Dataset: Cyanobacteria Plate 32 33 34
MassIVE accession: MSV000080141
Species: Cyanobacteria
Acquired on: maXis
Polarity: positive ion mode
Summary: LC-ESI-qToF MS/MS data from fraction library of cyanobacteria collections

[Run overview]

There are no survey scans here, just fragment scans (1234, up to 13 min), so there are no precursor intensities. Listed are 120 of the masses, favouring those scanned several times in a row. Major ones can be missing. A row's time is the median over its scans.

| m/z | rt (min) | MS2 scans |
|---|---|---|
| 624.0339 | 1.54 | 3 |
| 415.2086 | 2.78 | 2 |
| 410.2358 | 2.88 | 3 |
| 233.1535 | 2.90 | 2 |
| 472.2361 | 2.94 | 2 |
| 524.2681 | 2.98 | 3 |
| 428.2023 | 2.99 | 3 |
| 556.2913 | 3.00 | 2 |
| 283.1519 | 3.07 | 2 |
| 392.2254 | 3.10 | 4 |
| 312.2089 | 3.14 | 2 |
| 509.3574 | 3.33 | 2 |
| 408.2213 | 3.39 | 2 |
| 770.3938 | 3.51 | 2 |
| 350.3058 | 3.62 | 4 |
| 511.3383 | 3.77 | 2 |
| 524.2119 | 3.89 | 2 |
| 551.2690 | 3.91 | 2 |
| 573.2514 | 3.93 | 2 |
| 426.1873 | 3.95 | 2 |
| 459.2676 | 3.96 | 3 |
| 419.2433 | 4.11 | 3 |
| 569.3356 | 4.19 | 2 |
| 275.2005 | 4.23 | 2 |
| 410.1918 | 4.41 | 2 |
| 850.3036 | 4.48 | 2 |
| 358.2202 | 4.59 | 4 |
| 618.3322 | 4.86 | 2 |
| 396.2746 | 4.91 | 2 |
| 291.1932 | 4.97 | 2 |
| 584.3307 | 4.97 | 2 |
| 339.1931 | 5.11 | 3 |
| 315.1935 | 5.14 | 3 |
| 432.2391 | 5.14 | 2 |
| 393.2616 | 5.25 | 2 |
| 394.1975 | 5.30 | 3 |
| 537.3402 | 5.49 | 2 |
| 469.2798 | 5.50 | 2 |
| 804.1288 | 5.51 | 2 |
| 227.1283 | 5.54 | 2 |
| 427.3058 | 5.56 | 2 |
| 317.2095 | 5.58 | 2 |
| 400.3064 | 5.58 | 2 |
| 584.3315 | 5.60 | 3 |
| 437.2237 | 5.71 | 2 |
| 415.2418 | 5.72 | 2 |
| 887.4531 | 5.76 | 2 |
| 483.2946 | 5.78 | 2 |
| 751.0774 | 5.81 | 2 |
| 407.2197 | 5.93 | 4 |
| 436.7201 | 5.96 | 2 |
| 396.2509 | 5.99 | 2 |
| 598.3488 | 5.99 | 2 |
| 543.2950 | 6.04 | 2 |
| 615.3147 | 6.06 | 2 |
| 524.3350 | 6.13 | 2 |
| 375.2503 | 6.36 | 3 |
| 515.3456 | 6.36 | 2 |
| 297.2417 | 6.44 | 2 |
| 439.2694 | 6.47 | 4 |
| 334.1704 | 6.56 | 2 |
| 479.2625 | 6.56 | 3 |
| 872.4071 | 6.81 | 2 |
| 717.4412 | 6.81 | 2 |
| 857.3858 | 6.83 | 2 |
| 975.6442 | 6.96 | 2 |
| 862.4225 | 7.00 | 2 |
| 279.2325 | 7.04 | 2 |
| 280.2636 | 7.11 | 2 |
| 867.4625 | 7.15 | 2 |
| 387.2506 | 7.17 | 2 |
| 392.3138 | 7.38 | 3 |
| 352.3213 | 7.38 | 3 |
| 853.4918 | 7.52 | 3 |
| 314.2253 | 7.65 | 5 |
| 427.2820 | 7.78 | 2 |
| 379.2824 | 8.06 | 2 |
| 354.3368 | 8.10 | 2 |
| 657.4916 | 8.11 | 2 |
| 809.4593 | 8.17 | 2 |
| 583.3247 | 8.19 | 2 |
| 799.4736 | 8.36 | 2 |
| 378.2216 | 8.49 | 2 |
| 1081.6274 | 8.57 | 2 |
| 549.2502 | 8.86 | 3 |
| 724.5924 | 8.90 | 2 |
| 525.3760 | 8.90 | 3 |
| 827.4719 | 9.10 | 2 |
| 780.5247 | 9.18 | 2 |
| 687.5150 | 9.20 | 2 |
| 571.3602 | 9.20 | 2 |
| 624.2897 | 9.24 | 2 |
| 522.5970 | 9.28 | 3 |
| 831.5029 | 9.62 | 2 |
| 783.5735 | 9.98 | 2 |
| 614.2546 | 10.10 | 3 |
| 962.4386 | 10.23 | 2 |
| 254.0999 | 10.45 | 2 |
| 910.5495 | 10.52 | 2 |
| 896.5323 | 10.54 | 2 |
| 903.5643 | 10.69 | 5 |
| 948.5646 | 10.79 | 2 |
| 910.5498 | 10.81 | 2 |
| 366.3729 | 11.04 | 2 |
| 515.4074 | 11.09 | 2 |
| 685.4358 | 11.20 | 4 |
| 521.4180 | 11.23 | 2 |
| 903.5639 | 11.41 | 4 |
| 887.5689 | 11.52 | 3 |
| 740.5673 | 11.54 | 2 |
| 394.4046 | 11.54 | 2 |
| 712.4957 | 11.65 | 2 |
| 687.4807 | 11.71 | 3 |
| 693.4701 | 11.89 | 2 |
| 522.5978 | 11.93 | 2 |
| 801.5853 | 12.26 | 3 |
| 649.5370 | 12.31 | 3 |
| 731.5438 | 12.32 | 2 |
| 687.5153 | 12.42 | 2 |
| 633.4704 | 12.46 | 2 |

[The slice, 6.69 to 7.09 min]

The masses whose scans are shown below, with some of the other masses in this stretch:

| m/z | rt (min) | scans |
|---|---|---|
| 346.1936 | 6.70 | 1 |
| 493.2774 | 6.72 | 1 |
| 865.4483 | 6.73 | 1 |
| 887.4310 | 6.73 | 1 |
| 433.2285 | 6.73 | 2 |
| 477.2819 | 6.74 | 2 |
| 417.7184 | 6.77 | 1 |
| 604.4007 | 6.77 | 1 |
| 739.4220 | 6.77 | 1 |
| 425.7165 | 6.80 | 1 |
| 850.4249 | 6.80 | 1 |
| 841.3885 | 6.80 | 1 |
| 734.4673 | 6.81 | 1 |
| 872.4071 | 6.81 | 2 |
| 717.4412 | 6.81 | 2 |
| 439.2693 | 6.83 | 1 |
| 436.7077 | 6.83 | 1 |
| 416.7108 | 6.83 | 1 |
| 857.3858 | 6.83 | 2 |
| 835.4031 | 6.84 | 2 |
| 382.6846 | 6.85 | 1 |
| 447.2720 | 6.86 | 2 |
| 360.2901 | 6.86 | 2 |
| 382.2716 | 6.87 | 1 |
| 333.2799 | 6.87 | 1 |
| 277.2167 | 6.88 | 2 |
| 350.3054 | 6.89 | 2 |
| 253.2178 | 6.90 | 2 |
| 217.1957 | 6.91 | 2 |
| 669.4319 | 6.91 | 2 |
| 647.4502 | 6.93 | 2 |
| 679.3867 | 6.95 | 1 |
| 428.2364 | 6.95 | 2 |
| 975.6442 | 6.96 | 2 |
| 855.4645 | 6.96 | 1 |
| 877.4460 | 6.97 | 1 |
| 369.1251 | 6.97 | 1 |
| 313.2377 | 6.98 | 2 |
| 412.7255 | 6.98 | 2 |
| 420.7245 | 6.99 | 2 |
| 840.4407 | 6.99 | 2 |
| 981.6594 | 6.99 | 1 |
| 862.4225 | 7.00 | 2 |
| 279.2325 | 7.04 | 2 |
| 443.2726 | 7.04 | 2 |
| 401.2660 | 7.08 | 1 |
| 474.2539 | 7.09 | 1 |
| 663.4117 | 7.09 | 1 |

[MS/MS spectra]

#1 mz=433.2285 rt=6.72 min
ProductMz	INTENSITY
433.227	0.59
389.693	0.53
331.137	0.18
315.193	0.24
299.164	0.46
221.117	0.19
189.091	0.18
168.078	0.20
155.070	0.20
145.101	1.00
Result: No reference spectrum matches. No formula scored well. Fragments with one fitting formula: 145.101 C11H13+.

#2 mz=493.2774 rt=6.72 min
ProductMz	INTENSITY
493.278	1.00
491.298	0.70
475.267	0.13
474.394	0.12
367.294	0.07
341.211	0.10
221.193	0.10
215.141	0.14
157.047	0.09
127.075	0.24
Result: Tentative composition C25H42NaO8+. A better scan would help confirm this.

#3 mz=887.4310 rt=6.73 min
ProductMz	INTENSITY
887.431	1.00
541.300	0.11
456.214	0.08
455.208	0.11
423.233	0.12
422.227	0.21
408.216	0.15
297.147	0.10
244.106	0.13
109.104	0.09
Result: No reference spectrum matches. No formula scored well.

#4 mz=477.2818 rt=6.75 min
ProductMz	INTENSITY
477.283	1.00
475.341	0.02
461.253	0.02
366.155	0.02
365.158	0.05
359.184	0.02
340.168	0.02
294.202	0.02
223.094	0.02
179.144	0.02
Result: Tentative composition C25H42NaO7+. A better scan would help confirm this.
Annotated peaks: 477.283: C25H42NaO7+ precursor | 461.253: C24H38NaO7+ (loss of CH4) | 365.158: C17H26NaO7+ | 359.184: C19H28NaO5+ | 223.094: C10H16NaO4+ | 179.144: C12H19O+

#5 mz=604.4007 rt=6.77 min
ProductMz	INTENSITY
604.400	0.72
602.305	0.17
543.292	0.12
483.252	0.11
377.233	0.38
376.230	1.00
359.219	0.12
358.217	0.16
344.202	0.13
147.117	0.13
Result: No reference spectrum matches. No formula scored well. Fragments with one fitting formula: 147.117 C11H15+.

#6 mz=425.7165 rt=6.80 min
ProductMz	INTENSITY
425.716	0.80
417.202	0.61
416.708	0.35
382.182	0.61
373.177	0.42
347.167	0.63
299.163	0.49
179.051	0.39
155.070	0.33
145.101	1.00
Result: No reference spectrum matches. No formula scored well. Fragments with one fitting formula: 145.101 C11H13+.

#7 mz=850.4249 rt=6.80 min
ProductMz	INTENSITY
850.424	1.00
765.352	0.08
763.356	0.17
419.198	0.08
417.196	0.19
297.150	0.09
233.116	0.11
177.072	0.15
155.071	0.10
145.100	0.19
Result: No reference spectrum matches. No formula scored well. Fragments with one fitting formula: 155.071 C8H11O3+, 145.100 C11H13+.

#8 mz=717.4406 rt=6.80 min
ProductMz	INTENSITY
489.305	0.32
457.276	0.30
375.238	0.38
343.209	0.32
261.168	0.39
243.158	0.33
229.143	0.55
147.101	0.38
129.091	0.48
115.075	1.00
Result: C37H65O13+; most likely C37H64O13 as [M+H]+. No structure assigned.
Annotated peaks: 489.305: C25H45O9+ | 457.276: C24H41O8+ | 375.238: C19H35O7+ | 261.168: C13H25O5+ | 243.158: C13H23O4+ | 229.143: C12H21O4+ | 147.101: C7H15O3+ | 129.091: C7H13O2+ | 115.075: C6H11O2+
Structure candidates for C37H64O13 [M+H]+, most likely first: COC(=O)CCCCCOC(=O)CCCCCOC(=O)CCCCCOC(=O)CCCCCOC(=O)CCCCCOC(=O)CCCCCO (in silico) 0.08 | CCC(C)C(=O)OCCOC(=O)CCCCCOC(=O)CCCCCOC(=O)CCCCCOC(=O)CCCCCOC(=O)CCCCCO 0.08 | none of these 0.84

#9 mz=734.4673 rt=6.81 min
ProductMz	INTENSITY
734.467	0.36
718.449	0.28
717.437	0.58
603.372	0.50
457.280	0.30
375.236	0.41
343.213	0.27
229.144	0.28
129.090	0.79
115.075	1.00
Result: Appears at about the same time as scan 8, and the two masses fit one molecule, C37H64O13, as [M+H]+ there and [M+NH4]+ here. That would make the ion C37H68NO13+.
Annotated peaks: 734.467: C37H68NO13+ precursor | 718.449: C37H66O13+• | 717.437: C37H65O13+ (loss of NH3) | 603.372: C31H55O11+ | 457.280: C24H41O8+ | 375.236: C19H35O7+ | 343.213: C18H31O6+ | 229.144: C12H21O4+ | 129.090: C7H13O2+ | 115.075: C6H11O2+

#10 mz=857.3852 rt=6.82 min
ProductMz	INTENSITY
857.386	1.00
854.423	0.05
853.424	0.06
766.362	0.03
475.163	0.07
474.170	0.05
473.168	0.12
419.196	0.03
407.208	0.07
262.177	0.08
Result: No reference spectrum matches. No formula scored well.

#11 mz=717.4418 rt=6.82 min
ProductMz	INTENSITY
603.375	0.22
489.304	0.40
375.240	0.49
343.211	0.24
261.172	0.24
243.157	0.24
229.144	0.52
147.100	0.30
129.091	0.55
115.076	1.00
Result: C37H65O13+; most likely C37H64O13 as [M+H]+. No structure assigned.
Annotated peaks: 603.375: C31H55O11+ | 489.304: C25H45O9+ | 375.240: C19H35O7+ | 343.211: C18H31O6+ | 229.144: C12H21O4+ | 129.091: C7H13O2+ | 115.076: C6H11O2+
Structure candidates for C37H64O13 [M+H]+, most likely first: COC(=O)CCCCCOC(=O)CCCCCOC(=O)CCCCCOC(=O)CCCCCOC(=O)CCCCCOC(=O)CCCCCO (in silico) 0.08 | CCC(C)C(=O)OCCOC(=O)CCCCCOC(=O)CCCCCOC(=O)CCCCCOC(=O)CCCCCOC(=O)CCCCCO 0.08 | none of these 0.84

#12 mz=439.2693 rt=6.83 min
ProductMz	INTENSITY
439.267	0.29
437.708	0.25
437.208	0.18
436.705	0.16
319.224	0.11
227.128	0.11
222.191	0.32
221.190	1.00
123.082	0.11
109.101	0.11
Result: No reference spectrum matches. No formula scored well. Fragments with one fitting formula: 109.101 C8H13+.

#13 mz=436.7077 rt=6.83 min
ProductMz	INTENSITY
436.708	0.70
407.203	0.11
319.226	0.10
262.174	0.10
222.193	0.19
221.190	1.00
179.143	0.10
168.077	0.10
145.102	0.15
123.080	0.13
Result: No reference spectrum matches. No formula scored well. Fragments with one fitting formula: 145.102 C11H13+.

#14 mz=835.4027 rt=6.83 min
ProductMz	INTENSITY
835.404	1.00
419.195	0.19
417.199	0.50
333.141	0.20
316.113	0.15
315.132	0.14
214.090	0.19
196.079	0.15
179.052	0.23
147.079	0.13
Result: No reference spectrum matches. No formula scored well.

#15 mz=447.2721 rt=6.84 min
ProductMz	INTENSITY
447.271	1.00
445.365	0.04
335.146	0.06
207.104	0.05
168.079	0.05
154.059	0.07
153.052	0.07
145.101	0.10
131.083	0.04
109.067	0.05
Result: Tentative composition C24H40NaO6+.

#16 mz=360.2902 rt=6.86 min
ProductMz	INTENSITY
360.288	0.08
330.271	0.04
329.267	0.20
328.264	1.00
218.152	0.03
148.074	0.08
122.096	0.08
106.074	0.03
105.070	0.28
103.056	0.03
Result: Tentatively Hermitamide A, CCCCCCCC(CC=CCCC(=O)NCCc1ccccc1)OC or a related isomer (C23H37NO2, [M+H]+).
Annotated peaks: 360.288: C23H38NO2+ precursor | 328.264: C22H34NO+ (loss of CH4O) | 122.096: C8H12N+ | 105.070: C8H9+

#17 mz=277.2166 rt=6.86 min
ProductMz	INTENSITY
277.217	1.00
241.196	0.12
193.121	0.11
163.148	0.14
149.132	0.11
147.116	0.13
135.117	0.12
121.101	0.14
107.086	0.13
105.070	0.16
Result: Composition C18H29O2+; not identified further. A better scan would help confirm this.
Annotated peaks: 277.217: C18H29O2+ precursor | 241.196: C18H25+ (loss of 2 H2O) | 163.148: C12H19+ | 149.132: C11H17+ | 147.116: C11H15+ | 135.117: C10H15+ | 121.101: C9H13+ | 107.086: C8H11+ | 105.070: C8H9+

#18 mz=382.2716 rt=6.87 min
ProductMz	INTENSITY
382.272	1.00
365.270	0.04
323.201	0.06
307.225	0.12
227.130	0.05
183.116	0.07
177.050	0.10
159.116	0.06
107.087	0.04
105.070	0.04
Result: Comes out with scan 16, and together they fit one molecule, C23H37NO2, as [M+H]+ there and [M+Na]+ here. Tentatively Hermitamide A, CCCCCCCC(CC=CCCC(=O)NCCc1ccccc1)OC or a related isomer (C23H37NO2, [M+Na]+). Likely class: Fatty Acyls. This ion alone may not settle the call.
Annotated peaks: 382.272: C23H37NNaO2+ precursor | 365.270: C23H36NNaO+• | 307.225: C20H30NNa+• | 183.116: C14H15+ | 159.116: C12H15+ | 105.070: C8H9+

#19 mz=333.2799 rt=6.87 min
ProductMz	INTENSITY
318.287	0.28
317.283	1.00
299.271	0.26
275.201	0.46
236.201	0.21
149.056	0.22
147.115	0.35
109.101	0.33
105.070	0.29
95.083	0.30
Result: Tentative composition C22H37O2+.

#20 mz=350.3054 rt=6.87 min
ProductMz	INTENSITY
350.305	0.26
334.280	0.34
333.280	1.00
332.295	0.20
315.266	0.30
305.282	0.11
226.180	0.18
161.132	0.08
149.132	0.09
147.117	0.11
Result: Tentative composition C22H40NO2+.
Annotated peaks: 350.305: C22H40NO2+ precursor | 333.280: C22H37O2+ (loss of NH3) | 332.295: C22H38NO+ (loss of H2O) | 315.266: C22H35O+ (loss of H2O + NH3) | 305.282: C21H37O+ (loss of CH3NO) | 226.180: C13H24NO2+ | 161.132: C12H17+ | 149.132: C11H17+ | 147.117: C11H15+

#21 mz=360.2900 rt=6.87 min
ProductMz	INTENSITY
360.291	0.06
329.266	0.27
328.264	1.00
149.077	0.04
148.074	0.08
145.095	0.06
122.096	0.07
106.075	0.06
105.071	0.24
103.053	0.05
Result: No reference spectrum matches. Tentative formulas, best first: C23H38NO2+ 0.29. Mass differences fit CH4O to 328.264. Fragments with one fitting formula: 122.096 C8H12N+.

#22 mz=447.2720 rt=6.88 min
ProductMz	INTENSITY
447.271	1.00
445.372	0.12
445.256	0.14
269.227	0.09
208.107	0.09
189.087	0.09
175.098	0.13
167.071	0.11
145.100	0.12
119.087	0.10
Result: Tentative composition C24H40NaO6+. A better scan would help confirm this.

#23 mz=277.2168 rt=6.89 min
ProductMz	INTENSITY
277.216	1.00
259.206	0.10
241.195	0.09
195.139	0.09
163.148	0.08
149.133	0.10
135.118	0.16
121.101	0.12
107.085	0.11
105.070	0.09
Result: Composition C18H29O2+; not identified further. A better scan would help confirm this.
Annotated peaks: 277.216: C18H29O2+ precursor | 259.206: C18H27O+ (loss of H2O) | 241.195: C18H25+ (loss of 2 H2O) | 195.139: C12H19O2+ (loss of C6H10) | 163.148: C12H19+ | 149.133: C11H17+ | 135.118: C10H15+ | 121.101: C9H13+ | 107.085: C8H11+ | 105.070: C8H9+

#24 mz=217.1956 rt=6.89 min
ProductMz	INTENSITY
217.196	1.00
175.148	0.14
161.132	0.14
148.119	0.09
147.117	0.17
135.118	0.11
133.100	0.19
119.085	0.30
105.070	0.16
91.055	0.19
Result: Composition C16H25+; not identified further.
Annotated peaks: 217.196: C16H25+ precursor | 175.148: C13H19+ (loss of C3H6) | 161.132: C12H17+ (loss of C4H8) | 147.117: C11H15+ (loss of C5H10) | 133.100: C10H13+ (loss of C6H12) | 119.085: C9H11+ (loss of C7H14) | 105.070: C8H9+ | 91.055: C7H7+

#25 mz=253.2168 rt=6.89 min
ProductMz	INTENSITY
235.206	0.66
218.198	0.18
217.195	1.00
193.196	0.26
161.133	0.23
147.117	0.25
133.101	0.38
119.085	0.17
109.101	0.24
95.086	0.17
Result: Composition C16H29O2+; not identified further.
Annotated peaks: 235.206: C16H27O+ (loss of H2O) | 217.195: C16H25+ (loss of 2 H2O) | 193.196: C14H25+ (loss of C2H4O2) | 133.101: C10H13+ | 119.085: C9H11+ | 109.101: C8H13+ | 95.086: C7H11+
Structure candidates for C16H28O2 [M+H]+, most likely first: 5-[(Z)-dodec-5-enyl]oxolan-2-one, CCCCCCC=CCCCCC1CCC(=O)O1 0.17 | 6-[(Z)-undec-4-enyl]oxan-2-one, CCCCCCC=CCCCC1CCCC(=O)O1 0.04 | 12-pentyl-1-oxacyclododec-7-en-2-one, CCCCCC1CCCC=CCCCCC(=O)O1 0.03 | none of these 0.76

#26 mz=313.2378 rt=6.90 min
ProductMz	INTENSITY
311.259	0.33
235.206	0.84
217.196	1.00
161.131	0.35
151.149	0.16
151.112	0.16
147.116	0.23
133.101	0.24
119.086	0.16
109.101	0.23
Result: C18H33O4+; most likely C18H32O4 as [M+H]+. No structure assigned.
Annotated peaks: 235.206: C16H27O+ (loss of C2H6O3) | 217.196: C16H25+ | 161.131: C12H17+ | 151.112: C10H15O+ | 147.116: C11H15+ | 133.101: C10H13+ | 119.086: C9H11+ | 109.101: C8H13+
Structure candidates for C18H32O4 [M+H]+, most likely first: CCCCCCC=CCCCCCC(CC(=O)O)OC(C)=O (in silico) 0.07 | CCCCCCCCCCC(OC(C)=O)C1CCCC(=O)O1 0.05 | none of these 0.88

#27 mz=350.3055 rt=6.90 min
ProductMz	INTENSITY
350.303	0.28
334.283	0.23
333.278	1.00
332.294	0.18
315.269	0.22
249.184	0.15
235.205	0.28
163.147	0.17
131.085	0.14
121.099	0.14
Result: C22H40NO2+; most likely C22H39NO2 as [M+H]+. No structure assigned.
Annotated peaks: 350.303: C22H40NO2+ precursor | 333.278: C22H37O2+ (loss of NH3) | 332.294: C22H38NO+ (loss of H2O) | 315.269: C22H35O+ (loss of H2O + NH3) | 249.184: C16H25O2+ | 235.205: C16H27O+ | 163.147: C12H19+ | 131.085: C10H11+

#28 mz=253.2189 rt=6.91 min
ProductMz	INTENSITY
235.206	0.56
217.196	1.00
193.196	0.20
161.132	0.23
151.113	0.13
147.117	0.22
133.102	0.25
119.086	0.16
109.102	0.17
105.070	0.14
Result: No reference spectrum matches. No formula scored well. Mass differences fit C2H4O2 to 193.196.

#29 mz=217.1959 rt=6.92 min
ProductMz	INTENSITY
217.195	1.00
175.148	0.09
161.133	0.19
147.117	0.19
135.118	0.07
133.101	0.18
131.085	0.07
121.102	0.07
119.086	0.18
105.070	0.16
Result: Composition C16H25+; not identified further.
Annotated peaks: 217.195: C16H25+ precursor | 175.148: C13H19+ (loss of C3H6) | 161.133: C12H17+ (loss of C4H8) | 147.117: C11H15+ (loss of C5H10) | 135.118: C10H15+ (loss of C6H10) | 133.101: C10H13+ (loss of C6H12) | 131.085: C10H11+ (loss of C6H14) | 121.102: C9H13+ (loss of C7H12) | 119.086: C9H11+ (loss of C7H14) | 105.070: C8H9+

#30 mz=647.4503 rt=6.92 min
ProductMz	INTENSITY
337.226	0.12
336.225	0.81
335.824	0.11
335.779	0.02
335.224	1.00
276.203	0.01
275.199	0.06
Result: Appears at about the same time as scan 26, and the two masses fit one molecule, C18H32O4, as [M+H]+ there and [2M+Na]+ here. The ion is then C36H64NaO8+.

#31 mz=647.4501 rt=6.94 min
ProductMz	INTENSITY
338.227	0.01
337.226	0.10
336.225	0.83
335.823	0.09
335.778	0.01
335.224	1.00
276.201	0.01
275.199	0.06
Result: Appears at about the same time as scan 26, and the two masses fit one molecule, C18H32O4, as [M+H]+ there and [2M+Na]+ here. The ion is then C36H64NaO8+.

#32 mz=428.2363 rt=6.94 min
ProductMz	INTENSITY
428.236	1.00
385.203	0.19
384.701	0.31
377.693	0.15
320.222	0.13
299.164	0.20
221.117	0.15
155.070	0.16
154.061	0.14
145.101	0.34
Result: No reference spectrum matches. No formula scored well. Fragments with one fitting formula: 145.101 C11H13+.

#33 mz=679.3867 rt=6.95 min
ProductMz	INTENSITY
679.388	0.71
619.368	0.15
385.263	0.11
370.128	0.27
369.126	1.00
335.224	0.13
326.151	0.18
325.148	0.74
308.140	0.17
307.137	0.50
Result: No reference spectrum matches. Tentative formulas, best first: C41H51N4O5+ 0.09.

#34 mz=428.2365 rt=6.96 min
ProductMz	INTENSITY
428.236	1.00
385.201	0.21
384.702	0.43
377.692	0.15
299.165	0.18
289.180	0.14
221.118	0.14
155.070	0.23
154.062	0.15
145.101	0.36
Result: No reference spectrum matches. No formula scored well. Fragments with one fitting formula: 145.101 C11H13+.

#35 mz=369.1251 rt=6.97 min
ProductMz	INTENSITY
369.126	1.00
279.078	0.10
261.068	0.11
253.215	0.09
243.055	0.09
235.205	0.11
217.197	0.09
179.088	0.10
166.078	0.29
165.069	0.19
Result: C21H22O4P+; most likely C21H21O4P as [M+H]+. No structure assigned.

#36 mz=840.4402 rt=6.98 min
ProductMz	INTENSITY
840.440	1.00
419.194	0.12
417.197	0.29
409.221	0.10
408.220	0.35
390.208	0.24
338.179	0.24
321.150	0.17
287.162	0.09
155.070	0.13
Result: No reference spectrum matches. No formula scored well.

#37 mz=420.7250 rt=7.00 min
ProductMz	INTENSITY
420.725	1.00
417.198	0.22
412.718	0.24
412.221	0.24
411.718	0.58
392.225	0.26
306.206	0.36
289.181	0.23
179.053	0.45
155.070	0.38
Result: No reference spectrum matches. No formula scored well.

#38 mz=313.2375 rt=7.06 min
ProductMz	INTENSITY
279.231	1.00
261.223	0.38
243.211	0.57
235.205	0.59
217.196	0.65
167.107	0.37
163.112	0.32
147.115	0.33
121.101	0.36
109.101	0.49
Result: C18H33O4+; most likely C18H32O4 as [M+H]+. No structure assigned.
Annotated peaks: 235.205: C16H27O+ (loss of C2H6O3) | 217.196: C16H25+ | 167.107: C10H15O2+ | 163.112: C11H15O+ | 121.101: C9H13+ | 109.101: C8H13+

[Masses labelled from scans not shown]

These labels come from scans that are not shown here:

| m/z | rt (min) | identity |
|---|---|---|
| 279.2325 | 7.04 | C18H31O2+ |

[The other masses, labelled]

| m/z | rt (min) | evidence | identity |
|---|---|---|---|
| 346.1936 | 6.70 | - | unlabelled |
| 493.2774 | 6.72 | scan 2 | tentatively C25H42NaO8+ |
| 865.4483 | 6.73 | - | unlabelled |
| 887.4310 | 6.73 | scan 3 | unlabelled |
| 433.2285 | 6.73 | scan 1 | unlabelled |
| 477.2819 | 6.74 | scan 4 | tentatively C25H42NaO7+ |
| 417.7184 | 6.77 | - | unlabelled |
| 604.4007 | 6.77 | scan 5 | unlabelled |
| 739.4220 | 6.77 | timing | probably [M+Na]+ of the molecule that gives 717.4412 (C37H64O13) |
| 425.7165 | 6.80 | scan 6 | unlabelled |
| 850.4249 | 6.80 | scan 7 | unlabelled |
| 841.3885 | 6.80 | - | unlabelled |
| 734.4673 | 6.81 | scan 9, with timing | probably [M+NH4]+ of the molecule that gives 717.4412 (C37H64O13) |
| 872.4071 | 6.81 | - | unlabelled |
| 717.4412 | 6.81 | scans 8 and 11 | probably C37H64O13 [M+H]+ |
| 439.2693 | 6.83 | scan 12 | unlabelled |
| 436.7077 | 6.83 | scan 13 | unlabelled |
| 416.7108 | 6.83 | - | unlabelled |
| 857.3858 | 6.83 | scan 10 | unlabelled |
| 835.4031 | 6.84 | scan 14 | unlabelled |
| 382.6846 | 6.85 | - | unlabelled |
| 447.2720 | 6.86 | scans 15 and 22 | tentatively C24H40NaO6+ |
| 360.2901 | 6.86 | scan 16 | tentatively Hermitamide A or an isomer, C23H37NO2 [M+H]+ |
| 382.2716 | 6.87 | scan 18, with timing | probably [M+Na]+ of the molecule that gives 360.2901 (tentatively Hermitamide A or an isomer) |
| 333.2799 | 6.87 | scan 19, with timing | probably [M+H-NH3]+ of the molecule that gives 350.3054 (C22H39NO2) |
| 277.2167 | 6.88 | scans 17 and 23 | probably C18H29O2+ |
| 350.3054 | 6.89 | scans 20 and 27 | probably C22H39NO2 [M+H]+ |
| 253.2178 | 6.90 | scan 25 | C16H29O2+ |
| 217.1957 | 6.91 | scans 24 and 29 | C16H25+ |
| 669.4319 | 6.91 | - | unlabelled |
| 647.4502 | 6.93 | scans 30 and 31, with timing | probably [2M+Na]+ of the molecule that gives 313.2377 (C18H32O4) |
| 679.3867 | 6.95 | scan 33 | unlabelled |
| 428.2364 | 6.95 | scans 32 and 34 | unlabelled |
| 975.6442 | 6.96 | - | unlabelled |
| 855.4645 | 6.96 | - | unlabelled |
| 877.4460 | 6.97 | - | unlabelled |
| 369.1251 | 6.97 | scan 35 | probably C21H21O4P [M+H]+ |
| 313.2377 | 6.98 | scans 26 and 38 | probably C18H32O4 [M+H]+ |
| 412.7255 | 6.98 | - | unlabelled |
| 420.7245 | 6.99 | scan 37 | unlabelled |
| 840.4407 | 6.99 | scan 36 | unlabelled |
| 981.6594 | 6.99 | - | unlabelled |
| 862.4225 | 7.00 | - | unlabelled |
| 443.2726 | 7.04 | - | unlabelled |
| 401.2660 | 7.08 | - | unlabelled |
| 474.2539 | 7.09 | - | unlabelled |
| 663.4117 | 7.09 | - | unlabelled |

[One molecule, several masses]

- At 6.81 min, 3 masses probably come from one molecule, C37H64O13: 717.4412 [M+H]+, 739.4220 [M+Na]+ and 734.4673 [M+NH4]+.
- At 6.86 min, 2 masses probably come from one molecule, tentatively Hermitamide A or an isomer (C23H37NO2): 360.2901 [M+H]+ and 382.2716 [M+Na]+.
- At 6.89 min, 2 masses probably come from one molecule, C22H39NO2: 350.3054 [M+H]+ and 333.2799 [M+H-NH3]+.
- At 6.98 min, 2 masses probably come from one molecule, C18H32O4: 313.2377 [M+H]+ and 647.4502 [2M+Na]+.